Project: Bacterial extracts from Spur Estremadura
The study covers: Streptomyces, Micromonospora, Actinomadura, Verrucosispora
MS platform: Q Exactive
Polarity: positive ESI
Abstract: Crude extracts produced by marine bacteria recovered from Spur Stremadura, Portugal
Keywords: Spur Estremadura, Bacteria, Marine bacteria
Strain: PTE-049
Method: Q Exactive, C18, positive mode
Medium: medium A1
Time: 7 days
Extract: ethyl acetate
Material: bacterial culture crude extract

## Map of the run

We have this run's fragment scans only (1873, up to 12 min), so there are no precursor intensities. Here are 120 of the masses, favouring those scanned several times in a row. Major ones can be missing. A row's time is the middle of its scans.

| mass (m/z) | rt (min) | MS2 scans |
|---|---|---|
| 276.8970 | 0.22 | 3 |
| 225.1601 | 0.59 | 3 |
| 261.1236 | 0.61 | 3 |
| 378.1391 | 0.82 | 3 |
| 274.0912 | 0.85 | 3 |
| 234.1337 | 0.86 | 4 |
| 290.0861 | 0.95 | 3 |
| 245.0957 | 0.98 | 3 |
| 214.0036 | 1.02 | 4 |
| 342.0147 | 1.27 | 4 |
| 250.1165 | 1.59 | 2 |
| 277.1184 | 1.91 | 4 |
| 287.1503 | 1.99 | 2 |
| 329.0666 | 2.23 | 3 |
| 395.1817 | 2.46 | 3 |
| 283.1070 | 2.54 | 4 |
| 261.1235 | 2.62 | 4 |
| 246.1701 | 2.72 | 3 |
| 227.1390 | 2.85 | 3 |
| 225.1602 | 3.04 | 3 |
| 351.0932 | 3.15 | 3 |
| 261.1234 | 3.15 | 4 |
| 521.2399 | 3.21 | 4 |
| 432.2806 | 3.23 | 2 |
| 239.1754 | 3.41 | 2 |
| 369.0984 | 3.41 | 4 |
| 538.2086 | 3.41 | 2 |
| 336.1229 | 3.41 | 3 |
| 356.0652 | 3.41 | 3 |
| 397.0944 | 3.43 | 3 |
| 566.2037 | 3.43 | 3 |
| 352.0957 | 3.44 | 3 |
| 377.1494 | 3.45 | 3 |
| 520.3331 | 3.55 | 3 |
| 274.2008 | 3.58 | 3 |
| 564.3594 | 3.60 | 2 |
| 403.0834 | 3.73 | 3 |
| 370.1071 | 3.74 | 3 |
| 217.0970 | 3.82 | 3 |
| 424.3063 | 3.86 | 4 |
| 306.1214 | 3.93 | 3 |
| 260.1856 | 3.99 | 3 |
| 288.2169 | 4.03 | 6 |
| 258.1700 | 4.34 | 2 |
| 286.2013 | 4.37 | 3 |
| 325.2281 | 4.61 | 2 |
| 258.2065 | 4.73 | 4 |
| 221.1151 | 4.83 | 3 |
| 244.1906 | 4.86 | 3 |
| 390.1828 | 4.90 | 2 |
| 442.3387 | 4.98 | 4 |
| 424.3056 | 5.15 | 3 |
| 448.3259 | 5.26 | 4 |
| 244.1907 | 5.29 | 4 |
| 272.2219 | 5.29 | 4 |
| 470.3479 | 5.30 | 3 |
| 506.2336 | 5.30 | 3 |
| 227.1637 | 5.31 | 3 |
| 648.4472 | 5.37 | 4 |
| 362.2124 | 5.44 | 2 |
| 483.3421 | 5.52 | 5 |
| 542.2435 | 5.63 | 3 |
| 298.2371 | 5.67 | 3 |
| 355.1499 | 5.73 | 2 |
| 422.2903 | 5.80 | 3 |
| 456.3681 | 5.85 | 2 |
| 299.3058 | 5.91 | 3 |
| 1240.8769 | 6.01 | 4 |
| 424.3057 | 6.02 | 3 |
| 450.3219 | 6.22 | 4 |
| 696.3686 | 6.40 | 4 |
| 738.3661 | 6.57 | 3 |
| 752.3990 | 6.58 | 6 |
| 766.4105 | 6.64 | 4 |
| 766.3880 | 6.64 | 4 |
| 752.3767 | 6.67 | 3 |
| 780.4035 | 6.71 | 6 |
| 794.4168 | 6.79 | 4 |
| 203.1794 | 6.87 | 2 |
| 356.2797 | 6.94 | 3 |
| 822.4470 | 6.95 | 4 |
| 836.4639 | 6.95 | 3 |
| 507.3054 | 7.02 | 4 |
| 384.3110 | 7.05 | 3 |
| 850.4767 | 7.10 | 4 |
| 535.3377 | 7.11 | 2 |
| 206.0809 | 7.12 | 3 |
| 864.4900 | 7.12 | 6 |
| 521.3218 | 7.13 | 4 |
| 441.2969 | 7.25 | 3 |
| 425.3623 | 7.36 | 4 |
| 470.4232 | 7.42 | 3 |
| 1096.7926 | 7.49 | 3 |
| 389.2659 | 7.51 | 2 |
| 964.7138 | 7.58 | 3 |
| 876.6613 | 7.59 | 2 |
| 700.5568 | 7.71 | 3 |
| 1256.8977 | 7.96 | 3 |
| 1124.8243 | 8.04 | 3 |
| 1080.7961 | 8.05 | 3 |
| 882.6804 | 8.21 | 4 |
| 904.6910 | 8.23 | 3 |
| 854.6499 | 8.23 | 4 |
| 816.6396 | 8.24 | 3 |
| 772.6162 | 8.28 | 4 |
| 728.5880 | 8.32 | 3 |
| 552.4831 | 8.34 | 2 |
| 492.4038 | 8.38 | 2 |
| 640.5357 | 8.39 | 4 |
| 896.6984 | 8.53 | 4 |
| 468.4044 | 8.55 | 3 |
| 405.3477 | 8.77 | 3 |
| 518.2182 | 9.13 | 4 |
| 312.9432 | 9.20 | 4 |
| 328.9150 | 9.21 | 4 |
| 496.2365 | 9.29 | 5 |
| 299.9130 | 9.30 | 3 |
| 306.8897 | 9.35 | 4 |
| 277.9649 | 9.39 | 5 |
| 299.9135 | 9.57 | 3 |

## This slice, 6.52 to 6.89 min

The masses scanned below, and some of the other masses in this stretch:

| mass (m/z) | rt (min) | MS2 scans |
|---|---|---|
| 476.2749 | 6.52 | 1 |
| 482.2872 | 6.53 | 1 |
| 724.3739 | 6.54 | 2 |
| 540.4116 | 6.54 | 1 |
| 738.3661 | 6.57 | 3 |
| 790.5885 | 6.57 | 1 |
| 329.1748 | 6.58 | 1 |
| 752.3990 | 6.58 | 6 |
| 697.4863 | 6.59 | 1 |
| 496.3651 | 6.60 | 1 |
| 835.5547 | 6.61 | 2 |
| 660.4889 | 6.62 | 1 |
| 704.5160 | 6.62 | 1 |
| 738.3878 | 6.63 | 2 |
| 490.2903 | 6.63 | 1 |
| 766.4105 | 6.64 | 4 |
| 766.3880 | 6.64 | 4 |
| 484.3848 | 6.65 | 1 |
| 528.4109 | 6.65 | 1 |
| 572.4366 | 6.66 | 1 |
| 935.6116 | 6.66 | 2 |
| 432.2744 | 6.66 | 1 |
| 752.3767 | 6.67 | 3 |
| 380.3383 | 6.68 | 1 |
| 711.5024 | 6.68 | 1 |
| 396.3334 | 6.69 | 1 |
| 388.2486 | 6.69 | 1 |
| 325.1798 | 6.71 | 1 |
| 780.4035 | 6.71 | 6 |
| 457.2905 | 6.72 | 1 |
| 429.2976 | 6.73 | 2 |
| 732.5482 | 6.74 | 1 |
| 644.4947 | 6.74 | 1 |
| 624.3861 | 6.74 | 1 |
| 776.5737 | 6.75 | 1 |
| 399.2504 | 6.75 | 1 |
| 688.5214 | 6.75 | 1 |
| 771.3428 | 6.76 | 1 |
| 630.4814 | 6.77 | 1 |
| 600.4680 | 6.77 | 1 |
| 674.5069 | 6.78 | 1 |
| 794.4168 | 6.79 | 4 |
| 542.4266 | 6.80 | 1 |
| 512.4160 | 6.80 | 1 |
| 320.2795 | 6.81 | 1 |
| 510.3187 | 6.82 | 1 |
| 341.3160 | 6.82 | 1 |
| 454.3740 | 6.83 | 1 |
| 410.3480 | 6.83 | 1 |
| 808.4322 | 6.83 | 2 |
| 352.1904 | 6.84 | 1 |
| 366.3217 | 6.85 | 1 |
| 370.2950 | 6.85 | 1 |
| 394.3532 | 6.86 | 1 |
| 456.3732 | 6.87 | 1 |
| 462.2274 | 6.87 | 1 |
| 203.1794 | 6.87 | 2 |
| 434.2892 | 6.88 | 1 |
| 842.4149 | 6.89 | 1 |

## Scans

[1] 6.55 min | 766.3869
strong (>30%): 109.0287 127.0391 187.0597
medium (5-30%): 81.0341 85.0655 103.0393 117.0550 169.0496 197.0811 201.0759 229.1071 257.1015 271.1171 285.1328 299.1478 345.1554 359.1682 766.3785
Low-mass fragments fit 127.0391 C6H7O3+, 117.0550 C5H9O3+, 109.0287 C6H5O2+, 103.0393 C4H7O3+, 85.0655 C5H9O+, 81.0341 C5H5O+.

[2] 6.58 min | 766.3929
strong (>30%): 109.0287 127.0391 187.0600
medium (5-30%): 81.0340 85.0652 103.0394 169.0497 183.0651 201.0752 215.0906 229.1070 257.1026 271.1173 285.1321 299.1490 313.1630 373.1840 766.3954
Ion formula probably C44H57NNaO9+. This ion alone may not settle the call. Estimated probability 0.87.
Fragment ions:
- 81.0340 = C5H5O+
- 85.0652 = C5H9O+
- 103.0394 = C4H7O3+
- 109.0287 = C6H5O2+
- 127.0391 = C6H7O3+
- 169.0497 = C8H9O4+
- 183.0651 = C9H11O4+
- 187.0600 = C8H11O5+
- 201.0752 = C9H13O5+
- 215.0906 = C10H15O5+
- 229.1070 = C11H17O5+
- 257.1026 = C12H17O6+
- 271.1173 = C13H19O6+
- 299.1490 = C15H23O6+
- 313.1630 = C14H26NaO6+
- 766.3954 = precursor

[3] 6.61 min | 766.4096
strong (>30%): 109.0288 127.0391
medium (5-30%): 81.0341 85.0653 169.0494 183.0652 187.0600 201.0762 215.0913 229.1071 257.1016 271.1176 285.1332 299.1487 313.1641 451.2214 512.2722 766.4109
Low-mass fragments fit 127.0391 C6H7O3+, 109.0288 C6H5O2+, 85.0653 C5H9O+, 81.0341 C5H5O+.

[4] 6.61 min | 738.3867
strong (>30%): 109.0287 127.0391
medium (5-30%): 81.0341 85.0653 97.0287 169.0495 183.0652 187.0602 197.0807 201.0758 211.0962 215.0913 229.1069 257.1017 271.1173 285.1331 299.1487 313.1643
Low-mass fragments fit 127.0391 C6H7O3+, 109.0287 C6H5O2+, 97.0287 C5H5O2+, 85.0653 C5H9O+, 81.0341 C5H5O+. Tentative formulas, best first: C41H56NO11+, score 0.15.

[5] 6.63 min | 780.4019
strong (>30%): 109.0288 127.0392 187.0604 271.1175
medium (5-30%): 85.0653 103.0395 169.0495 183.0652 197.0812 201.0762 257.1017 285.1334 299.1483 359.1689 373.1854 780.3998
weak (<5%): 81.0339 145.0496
Low-mass fragments fit 127.0392 C6H7O3+, 109.0288 C6H5O2+, 103.0395 C4H7O3+, 85.0653 C5H9O+.

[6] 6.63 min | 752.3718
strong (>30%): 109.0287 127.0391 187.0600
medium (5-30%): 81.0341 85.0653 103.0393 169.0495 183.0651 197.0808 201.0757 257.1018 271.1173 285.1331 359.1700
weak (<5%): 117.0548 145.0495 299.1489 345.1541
Low-mass fragments fit 127.0391 C6H7O3+, 109.0287 C6H5O2+, 103.0393 C4H7O3+, 85.0653 C5H9O+, 81.0341 C5H5O+.

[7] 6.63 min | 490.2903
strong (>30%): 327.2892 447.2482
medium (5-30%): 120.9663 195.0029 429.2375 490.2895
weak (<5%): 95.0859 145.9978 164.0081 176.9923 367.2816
Tentatively the lipid LPE 17:0 (C22H46NO7P, [M+Na]+). Estimated probability 0.97.
Fragment ions:
- 195.0029 = C3H9NaO6P+
- 327.2892 = C20H39O3+
- 429.2375 = C20H39NaO6P+ loss of C2H7NO
- 447.2482 = C20H41NaO7P+ loss of C2H5N
- 490.2895 = precursor

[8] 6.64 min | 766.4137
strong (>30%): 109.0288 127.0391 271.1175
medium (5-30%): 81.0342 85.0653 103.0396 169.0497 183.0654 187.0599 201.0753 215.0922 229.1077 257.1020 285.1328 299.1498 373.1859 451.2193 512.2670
Low-mass fragments fit 127.0391 C6H7O3+, 109.0288 C6H5O2+, 103.0396 C4H7O3+, 85.0653 C5H9O+, 81.0342 C5H5O+.

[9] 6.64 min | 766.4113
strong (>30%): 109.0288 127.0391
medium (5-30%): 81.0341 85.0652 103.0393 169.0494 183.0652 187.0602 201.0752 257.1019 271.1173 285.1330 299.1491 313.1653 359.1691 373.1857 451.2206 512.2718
Low-mass fragments fit 127.0391 C6H7O3+, 109.0288 C6H5O2+, 103.0393 C4H7O3+, 85.0652 C5H9O+, 81.0341 C5H5O+.

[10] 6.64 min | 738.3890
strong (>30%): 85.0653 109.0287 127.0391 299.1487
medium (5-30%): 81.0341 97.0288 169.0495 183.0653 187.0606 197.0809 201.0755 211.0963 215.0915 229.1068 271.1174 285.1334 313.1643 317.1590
Low-mass fragments fit 127.0391 C6H7O3+, 109.0287 C6H5O2+, 97.0288 C5H5O2+, 85.0653 C5H9O+, 81.0341 C5H5O+.

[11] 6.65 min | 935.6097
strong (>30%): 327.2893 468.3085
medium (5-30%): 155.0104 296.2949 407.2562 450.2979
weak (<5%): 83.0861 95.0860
Appears at about the same time as scan 7, and together they fit one molecule, C22H46NO7P, as [M+Na]+ there and [2M+H]+ here. The ion is then C44H93N2O14P2+.
Fragment ions:
- 155.0104 = C3H8O5P+
- 296.2949 = C19H38NO+
- 327.2893 = C20H39O3+
- 407.2562 = C20H40O6P+
- 450.2979 = C22H45NO6P+
- 468.3085 = C22H47NO7P+

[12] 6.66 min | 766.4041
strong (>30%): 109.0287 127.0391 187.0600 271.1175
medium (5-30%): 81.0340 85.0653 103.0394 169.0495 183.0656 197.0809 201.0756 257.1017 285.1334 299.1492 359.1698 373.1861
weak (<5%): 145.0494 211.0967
Low-mass fragments fit 127.0391 C6H7O3+, 109.0287 C6H5O2+, 103.0394 C4H7O3+, 85.0653 C5H9O+, 81.0340 C5H5O+.

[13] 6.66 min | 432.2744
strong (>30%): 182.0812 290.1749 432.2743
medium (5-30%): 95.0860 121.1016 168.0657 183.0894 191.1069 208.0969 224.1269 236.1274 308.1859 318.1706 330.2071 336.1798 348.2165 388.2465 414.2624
Likely formula C25H37NO5 ([M+H]+, ion C25H38NO5+). Estimated probability 0.93.
Fragment ions:
- 95.0860 = C7H11+
- 121.1016 = C9H13+
- 168.0657 = C8H10NO3+
- 182.0812 = C9H12NO3+
- 191.1069 = C12H15O2+
- 208.0969 = C11H14NO3+
- 236.1274 = C13H18NO3+
- 290.1749 = C17H24NO3+
- 308.1859 = C17H26NO4+
- 318.1706 = C18H24NO4+
- 330.2071 = C20H28NO3+
- 336.1798 = C18H26NO5+ loss of C7H12
- 348.2165 = C20H30NO4+ loss of C5H8O
- 388.2465 = C23H34NO4+ loss of C2H4O
- 414.2624 = C25H36NO4+ loss of H2O
- 432.2743 = precursor

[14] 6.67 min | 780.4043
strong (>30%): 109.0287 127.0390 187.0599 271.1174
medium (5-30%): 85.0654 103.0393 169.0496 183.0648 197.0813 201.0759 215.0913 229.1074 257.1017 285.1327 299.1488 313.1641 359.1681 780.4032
Low-mass fragments fit 127.0390 C6H7O3+, 109.0287 C6H5O2+, 103.0393 C4H7O3+, 85.0654 C5H9O+.

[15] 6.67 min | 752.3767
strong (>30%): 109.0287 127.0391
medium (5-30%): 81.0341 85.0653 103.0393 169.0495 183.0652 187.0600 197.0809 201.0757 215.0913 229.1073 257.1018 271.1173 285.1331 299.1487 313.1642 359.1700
Low-mass fragments fit 127.0391 C6H7O3+, 109.0287 C6H5O2+, 103.0393 C4H7O3+, 85.0653 C5H9O+, 81.0341 C5H5O+. Tentative formulas, best first: C38H59NO12P+, score 0.15.

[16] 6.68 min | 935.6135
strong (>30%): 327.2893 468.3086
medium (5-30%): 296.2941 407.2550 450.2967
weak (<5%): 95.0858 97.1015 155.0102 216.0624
Elutes with scan 7, and together they fit one molecule, C22H46NO7P, as [M+Na]+ there and [2M+H]+ here. So this ion is probably C44H93N2O14P2+.
Fragment ions:
- 155.0102 = C3H8O5P+
- 296.2941 = C19H38NO+
- 327.2893 = C20H39O3+
- 450.2967 = C22H45NO6P+
- 468.3086 = C22H47NO7P+

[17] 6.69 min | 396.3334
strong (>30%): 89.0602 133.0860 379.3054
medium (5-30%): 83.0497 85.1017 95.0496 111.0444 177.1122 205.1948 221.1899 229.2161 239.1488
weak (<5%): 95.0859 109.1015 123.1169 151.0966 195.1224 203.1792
Likely formula C20H42O6 ([M+NH4]+, ion C20H46NO6+). Estimated probability 0.94. Class: Organooxygen compounds.
Fragment ions:
- 83.0497 = C5H7O+
- 85.1017 = C6H13+
- 89.0602 = C4H9O2+
- 95.0496 = C6H7O+
- 109.1015 = C8H13+
- 111.0444 = C6H7O2+
- 133.0860 = C6H13O3+
- 151.0966 = C6H15O4+
- 177.1122 = C8H17O4+
- 205.1948 = C15H25+
- 239.1488 = C10H23O6+
- 379.3054 = C20H43O6+ loss of NH3
Chance of each structure for C20H42O6 [M+NH4]+:
- 52% 2-[2-[2-[2-(2-decoxyethoxy)ethoxy]ethoxy]ethoxy]ethanol, CCCCCCCCCCOCCOCCOCCOCCOCCO
- 6% CCCCC(C)CCCCOCCOCCOCCOCCOCCO
- 5% CCCCCCC(C)CCOCCOCCOCCOCCOCCO
- 4% CC(C)CCCCCCCOCCOCCOCCOCCOCCO
- 4% CCCCCC(C)CCCOCCOCCOCCOCCOCCO
- 29% something else

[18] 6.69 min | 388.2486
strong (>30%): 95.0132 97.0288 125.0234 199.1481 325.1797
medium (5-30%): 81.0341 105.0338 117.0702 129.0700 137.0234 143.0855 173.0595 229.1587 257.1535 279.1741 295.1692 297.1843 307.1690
Ion formula probably C23H34NO4+. Estimated probability 0.82.
Fragment ions:
- 81.0341 = C5H5O+
- 95.0132 = C5H3O2+
- 97.0288 = C5H5O2+
- 105.0338 = C7H5O+
- 117.0702 = C9H9+
- 125.0234 = C6H5O3+
- 129.0700 = C10H9+
- 137.0234 = C7H5O3+
- 143.0855 = C11H11+
- 173.0595 = C11H9O2+
- 199.1481 = C15H19+
- 229.1587 = C16H21O+
- 257.1535 = C17H21O2+
- 279.1741 = C20H23O+
- 295.1692 = C20H23O2+
- 297.1843 = C20H25O2+ loss of C3H9NO2
- 307.1690 = C21H23O2+
- 325.1797 = C21H25O3+

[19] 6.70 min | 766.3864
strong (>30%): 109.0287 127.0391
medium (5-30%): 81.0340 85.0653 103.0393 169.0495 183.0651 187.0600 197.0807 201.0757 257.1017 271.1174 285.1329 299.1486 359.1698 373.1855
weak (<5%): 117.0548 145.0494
Low-mass fragments fit 127.0391 C6H7O3+, 109.0287 C6H5O2+, 103.0393 C4H7O3+, 85.0653 C5H9O+, 81.0340 C5H5O+.

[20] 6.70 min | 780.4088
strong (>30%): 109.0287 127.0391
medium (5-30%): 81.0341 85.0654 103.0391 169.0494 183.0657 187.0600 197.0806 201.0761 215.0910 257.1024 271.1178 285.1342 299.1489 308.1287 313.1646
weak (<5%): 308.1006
Low-mass fragments fit 127.0391 C6H7O3+, 109.0287 C6H5O2+, 103.0391 C4H7O3+, 85.0654 C5H9O+, 81.0341 C5H5O+.

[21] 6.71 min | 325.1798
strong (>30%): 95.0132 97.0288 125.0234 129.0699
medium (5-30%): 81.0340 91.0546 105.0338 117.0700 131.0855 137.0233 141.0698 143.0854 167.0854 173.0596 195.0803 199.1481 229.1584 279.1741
The ion is C21H25O3+. Estimated probability 0.99.
Fragment ions:
- 81.0340 = C5H5O+
- 91.0546 = C7H7+
- 95.0132 = C5H3O2+
- 97.0288 = C5H5O2+
- 105.0338 = C7H5O+
- 117.0700 = C9H9+
- 125.0234 = C6H5O3+
- 129.0699 = C10H9+
- 131.0855 = C10H11+
- 137.0233 = C7H5O3+
- 141.0698 = C11H9+
- 143.0854 = C11H11+
- 167.0854 = C13H11+
- 173.0596 = C11H9O2+
- 195.0803 = C14H11O+
- 199.1481 = C15H19+
- 229.1584 = C16H21O+ loss of C5H4O2
- 279.1741 = C20H23O+ loss of CH2O2

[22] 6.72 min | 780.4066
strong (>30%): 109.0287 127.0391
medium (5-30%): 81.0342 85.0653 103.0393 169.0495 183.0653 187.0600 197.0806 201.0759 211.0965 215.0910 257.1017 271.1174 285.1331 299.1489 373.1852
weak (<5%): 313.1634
Low-mass fragments fit 127.0391 C6H7O3+, 109.0287 C6H5O2+, 103.0393 C4H7O3+, 85.0653 C5H9O+, 81.0342 C5H5O+.

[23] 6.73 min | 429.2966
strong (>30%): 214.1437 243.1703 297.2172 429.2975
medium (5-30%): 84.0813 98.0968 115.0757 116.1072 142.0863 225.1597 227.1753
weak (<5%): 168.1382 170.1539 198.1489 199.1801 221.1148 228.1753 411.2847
The ion is C22H41N2O6+. Estimated probability 0.95.
Fragment ions:
- 84.0813 = C5H10N+
- 98.0968 = C6H12N+
- 115.0757 = C6H11O2+
- 116.1072 = C6H14NO+
- 142.0863 = C7H12NO2+
- 168.1382 = C10H18NO+
- 170.1539 = C10H20NO+
- 198.1489 = C11H20NO2+
- 199.1801 = C11H23N2O+
- 214.1437 = C11H20NO3+
- 225.1597 = C12H21N2O2+
- 227.1753 = C12H23N2O2+
- 228.1753 = C16H22N+
- 243.1703 = C12H23N2O3+
- 297.2172 = C16H29N2O3+
- 411.2847 = C22H39N2O5+ loss of H2O
- 429.2975 = precursor

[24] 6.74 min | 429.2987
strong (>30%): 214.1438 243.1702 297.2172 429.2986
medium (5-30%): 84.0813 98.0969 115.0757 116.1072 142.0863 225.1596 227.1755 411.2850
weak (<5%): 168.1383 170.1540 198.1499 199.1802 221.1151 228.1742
The ion is C22H41N2O6+. Estimated probability 0.95.
Fragment ions:
- 84.0813 = C5H10N+
- 98.0969 = C6H12N+
- 115.0757 = C6H11O2+
- 116.1072 = C6H14NO+
- 142.0863 = C7H12NO2+
- 168.1383 = C10H18NO+
- 170.1540 = C10H20NO+
- 199.1802 = C11H23N2O+
- 214.1438 = C11H20NO3+
- 225.1596 = C12H21N2O2+
- 227.1755 = C12H23N2O2+
- 228.1742 = C16H22N+
- 243.1702 = C12H23N2O3+
- 297.2172 = C16H29N2O3+
- 411.2850 = C22H39N2O5+ loss of H2O
- 429.2986 = precursor

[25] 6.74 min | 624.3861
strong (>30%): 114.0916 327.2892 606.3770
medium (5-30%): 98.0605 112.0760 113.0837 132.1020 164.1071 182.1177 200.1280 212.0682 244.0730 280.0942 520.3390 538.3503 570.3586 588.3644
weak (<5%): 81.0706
Ion formula probably C30H59NO10P+. Estimated probability 0.57.
Fragment ions:
- 81.0706 = C6H9+
- 98.0605 = C5H8NO+
- 112.0760 = C6H10NO+
- 114.0916 = C6H12NO+
- 132.1020 = C6H14NO2+
- 164.1071 = C10H14NO+
- 182.1177 = C10H16NO2+
- 200.1280 = C10H18NO3+
- 212.0682 = C6H15NO5P+
- 244.0730 = C10H15NO4P+
- 280.0942 = C10H19NO6P+
- 327.2892 = C20H39O3+
- 520.3390 = C26H51NO7P+
- 538.3503 = C26H53NO8P+ loss of C4H6O2
- 588.3644 = C30H55NO8P+ loss of 2 H2O
- 606.3770 = C30H57NO9P+ loss of H2O

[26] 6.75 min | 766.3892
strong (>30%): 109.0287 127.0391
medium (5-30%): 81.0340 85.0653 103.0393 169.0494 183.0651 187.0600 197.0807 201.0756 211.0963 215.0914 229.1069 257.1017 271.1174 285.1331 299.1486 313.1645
Low-mass fragments fit 127.0391 C6H7O3+, 109.0287 C6H5O2+, 103.0393 C4H7O3+, 85.0653 C5H9O+, 81.0340 C5H5O+.

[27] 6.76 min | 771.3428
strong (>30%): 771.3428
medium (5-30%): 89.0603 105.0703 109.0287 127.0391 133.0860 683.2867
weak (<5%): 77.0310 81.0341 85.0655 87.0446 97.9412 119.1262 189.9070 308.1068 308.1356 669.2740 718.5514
Low-mass fragments fit 133.0860 C6H13O3+, 127.0391 C6H7O3+, 109.0287 C6H5O2+, 105.0703 C8H9+, 89.0603 C4H9O2+, 87.0446 C4H7O2+, 85.0655 C5H9O+, 81.0341 C5H5O+.

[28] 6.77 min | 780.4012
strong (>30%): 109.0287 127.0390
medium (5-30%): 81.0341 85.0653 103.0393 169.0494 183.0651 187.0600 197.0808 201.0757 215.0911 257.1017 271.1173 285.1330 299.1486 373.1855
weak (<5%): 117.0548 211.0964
Low-mass fragments fit 127.0390 C6H7O3+, 109.0287 C6H5O2+, 103.0393 C4H7O3+, 85.0653 C5H9O+, 81.0341 C5H5O+.

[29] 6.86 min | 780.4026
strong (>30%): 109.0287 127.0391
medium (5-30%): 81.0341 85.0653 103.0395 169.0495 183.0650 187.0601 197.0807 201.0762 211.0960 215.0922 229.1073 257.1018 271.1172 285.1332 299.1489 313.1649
Low-mass fragments fit 127.0391 C6H7O3+, 109.0287 C6H5O2+, 103.0395 C4H7O3+, 85.0653 C5H9O+, 81.0341 C5H5O+.

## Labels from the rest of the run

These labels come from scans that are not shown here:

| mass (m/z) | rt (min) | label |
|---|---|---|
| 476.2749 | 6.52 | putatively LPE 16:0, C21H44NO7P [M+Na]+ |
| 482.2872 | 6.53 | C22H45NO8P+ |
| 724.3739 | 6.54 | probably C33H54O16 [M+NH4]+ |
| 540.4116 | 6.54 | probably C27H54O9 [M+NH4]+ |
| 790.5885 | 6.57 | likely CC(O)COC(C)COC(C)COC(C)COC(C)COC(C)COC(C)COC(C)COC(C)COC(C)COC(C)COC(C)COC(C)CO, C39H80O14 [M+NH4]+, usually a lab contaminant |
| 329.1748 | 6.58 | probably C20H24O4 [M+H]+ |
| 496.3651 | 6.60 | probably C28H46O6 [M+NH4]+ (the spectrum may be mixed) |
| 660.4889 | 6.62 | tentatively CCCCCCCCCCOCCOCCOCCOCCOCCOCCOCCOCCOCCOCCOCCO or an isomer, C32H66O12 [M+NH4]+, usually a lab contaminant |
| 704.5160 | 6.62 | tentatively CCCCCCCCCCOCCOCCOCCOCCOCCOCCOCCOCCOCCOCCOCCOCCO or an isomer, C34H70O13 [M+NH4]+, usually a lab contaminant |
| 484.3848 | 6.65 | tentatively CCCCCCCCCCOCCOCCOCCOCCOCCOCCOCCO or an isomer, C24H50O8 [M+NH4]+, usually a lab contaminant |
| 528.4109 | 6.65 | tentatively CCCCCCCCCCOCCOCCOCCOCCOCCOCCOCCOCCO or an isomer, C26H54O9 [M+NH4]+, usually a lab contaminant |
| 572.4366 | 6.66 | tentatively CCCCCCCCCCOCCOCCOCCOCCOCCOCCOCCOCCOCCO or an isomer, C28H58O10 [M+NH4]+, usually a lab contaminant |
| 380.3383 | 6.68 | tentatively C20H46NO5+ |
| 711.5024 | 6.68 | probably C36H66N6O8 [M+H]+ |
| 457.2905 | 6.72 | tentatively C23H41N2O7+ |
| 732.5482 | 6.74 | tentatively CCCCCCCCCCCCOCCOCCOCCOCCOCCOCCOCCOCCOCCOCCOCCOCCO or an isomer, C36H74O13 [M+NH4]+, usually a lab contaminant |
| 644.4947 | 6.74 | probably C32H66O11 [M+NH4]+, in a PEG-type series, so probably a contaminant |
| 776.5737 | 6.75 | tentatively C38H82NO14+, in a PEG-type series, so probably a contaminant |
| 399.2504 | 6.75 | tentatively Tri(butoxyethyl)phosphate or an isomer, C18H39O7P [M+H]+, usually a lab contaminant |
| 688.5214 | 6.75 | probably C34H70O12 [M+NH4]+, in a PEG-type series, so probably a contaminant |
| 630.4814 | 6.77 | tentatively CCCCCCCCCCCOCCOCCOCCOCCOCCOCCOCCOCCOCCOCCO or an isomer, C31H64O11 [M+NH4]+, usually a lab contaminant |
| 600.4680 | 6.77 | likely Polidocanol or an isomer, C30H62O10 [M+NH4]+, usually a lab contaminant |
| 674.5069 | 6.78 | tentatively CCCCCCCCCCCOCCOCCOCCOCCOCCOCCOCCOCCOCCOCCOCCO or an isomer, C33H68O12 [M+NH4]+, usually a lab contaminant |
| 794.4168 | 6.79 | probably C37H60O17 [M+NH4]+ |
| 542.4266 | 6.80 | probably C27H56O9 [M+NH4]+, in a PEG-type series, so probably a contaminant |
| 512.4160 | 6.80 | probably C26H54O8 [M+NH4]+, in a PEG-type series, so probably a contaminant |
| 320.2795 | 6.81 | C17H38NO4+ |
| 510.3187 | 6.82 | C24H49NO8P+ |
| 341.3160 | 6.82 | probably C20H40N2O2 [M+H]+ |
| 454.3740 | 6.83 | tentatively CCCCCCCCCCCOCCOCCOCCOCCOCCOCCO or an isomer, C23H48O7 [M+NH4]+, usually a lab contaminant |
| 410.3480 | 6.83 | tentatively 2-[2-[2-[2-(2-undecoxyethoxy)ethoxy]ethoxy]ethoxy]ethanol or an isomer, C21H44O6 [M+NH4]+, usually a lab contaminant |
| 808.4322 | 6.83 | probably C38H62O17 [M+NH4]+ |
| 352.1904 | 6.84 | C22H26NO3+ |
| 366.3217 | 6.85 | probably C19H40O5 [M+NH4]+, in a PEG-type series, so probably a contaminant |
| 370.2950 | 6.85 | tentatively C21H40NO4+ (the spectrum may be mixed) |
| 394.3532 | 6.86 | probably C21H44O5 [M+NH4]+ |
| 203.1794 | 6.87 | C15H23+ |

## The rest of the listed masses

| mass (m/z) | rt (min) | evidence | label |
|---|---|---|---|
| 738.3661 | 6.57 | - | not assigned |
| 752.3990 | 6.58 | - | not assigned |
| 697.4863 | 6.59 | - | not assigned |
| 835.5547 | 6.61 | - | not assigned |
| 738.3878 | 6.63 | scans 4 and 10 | not assigned |
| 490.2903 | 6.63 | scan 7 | tentatively LPE 17:0, C22H46NO7P [M+Na]+ |
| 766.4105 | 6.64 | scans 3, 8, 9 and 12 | not assigned |
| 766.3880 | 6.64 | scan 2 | tentatively C44H57NNaO9+ |
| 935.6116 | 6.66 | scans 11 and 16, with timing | probably [2M+H]+ of the molecule that gives 490.2903 (tentatively LPE 17:0) |
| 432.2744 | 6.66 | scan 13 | probably C25H37NO5 [M+H]+ |
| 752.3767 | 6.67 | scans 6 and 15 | not assigned |
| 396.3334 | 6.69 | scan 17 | probably C20H42O6 [M+NH4]+ |
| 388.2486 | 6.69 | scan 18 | tentatively C23H34NO4+ |
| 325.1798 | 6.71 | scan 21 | C21H25O3+ |
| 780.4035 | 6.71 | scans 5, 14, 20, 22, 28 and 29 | not assigned |
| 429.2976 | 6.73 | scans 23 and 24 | C22H41N2O6+ |
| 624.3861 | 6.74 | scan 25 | tentatively C30H59NO10P+ |
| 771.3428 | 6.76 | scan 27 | not assigned |
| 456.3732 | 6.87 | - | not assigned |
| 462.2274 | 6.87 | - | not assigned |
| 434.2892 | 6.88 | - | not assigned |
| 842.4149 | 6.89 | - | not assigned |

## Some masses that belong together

- At 6.63 min, 2 masses probably come from one molecule, tentatively LPE 17:0 (C22H46NO7P): 490.2903 [M+Na]+ and 935.6116 [2M+H]+.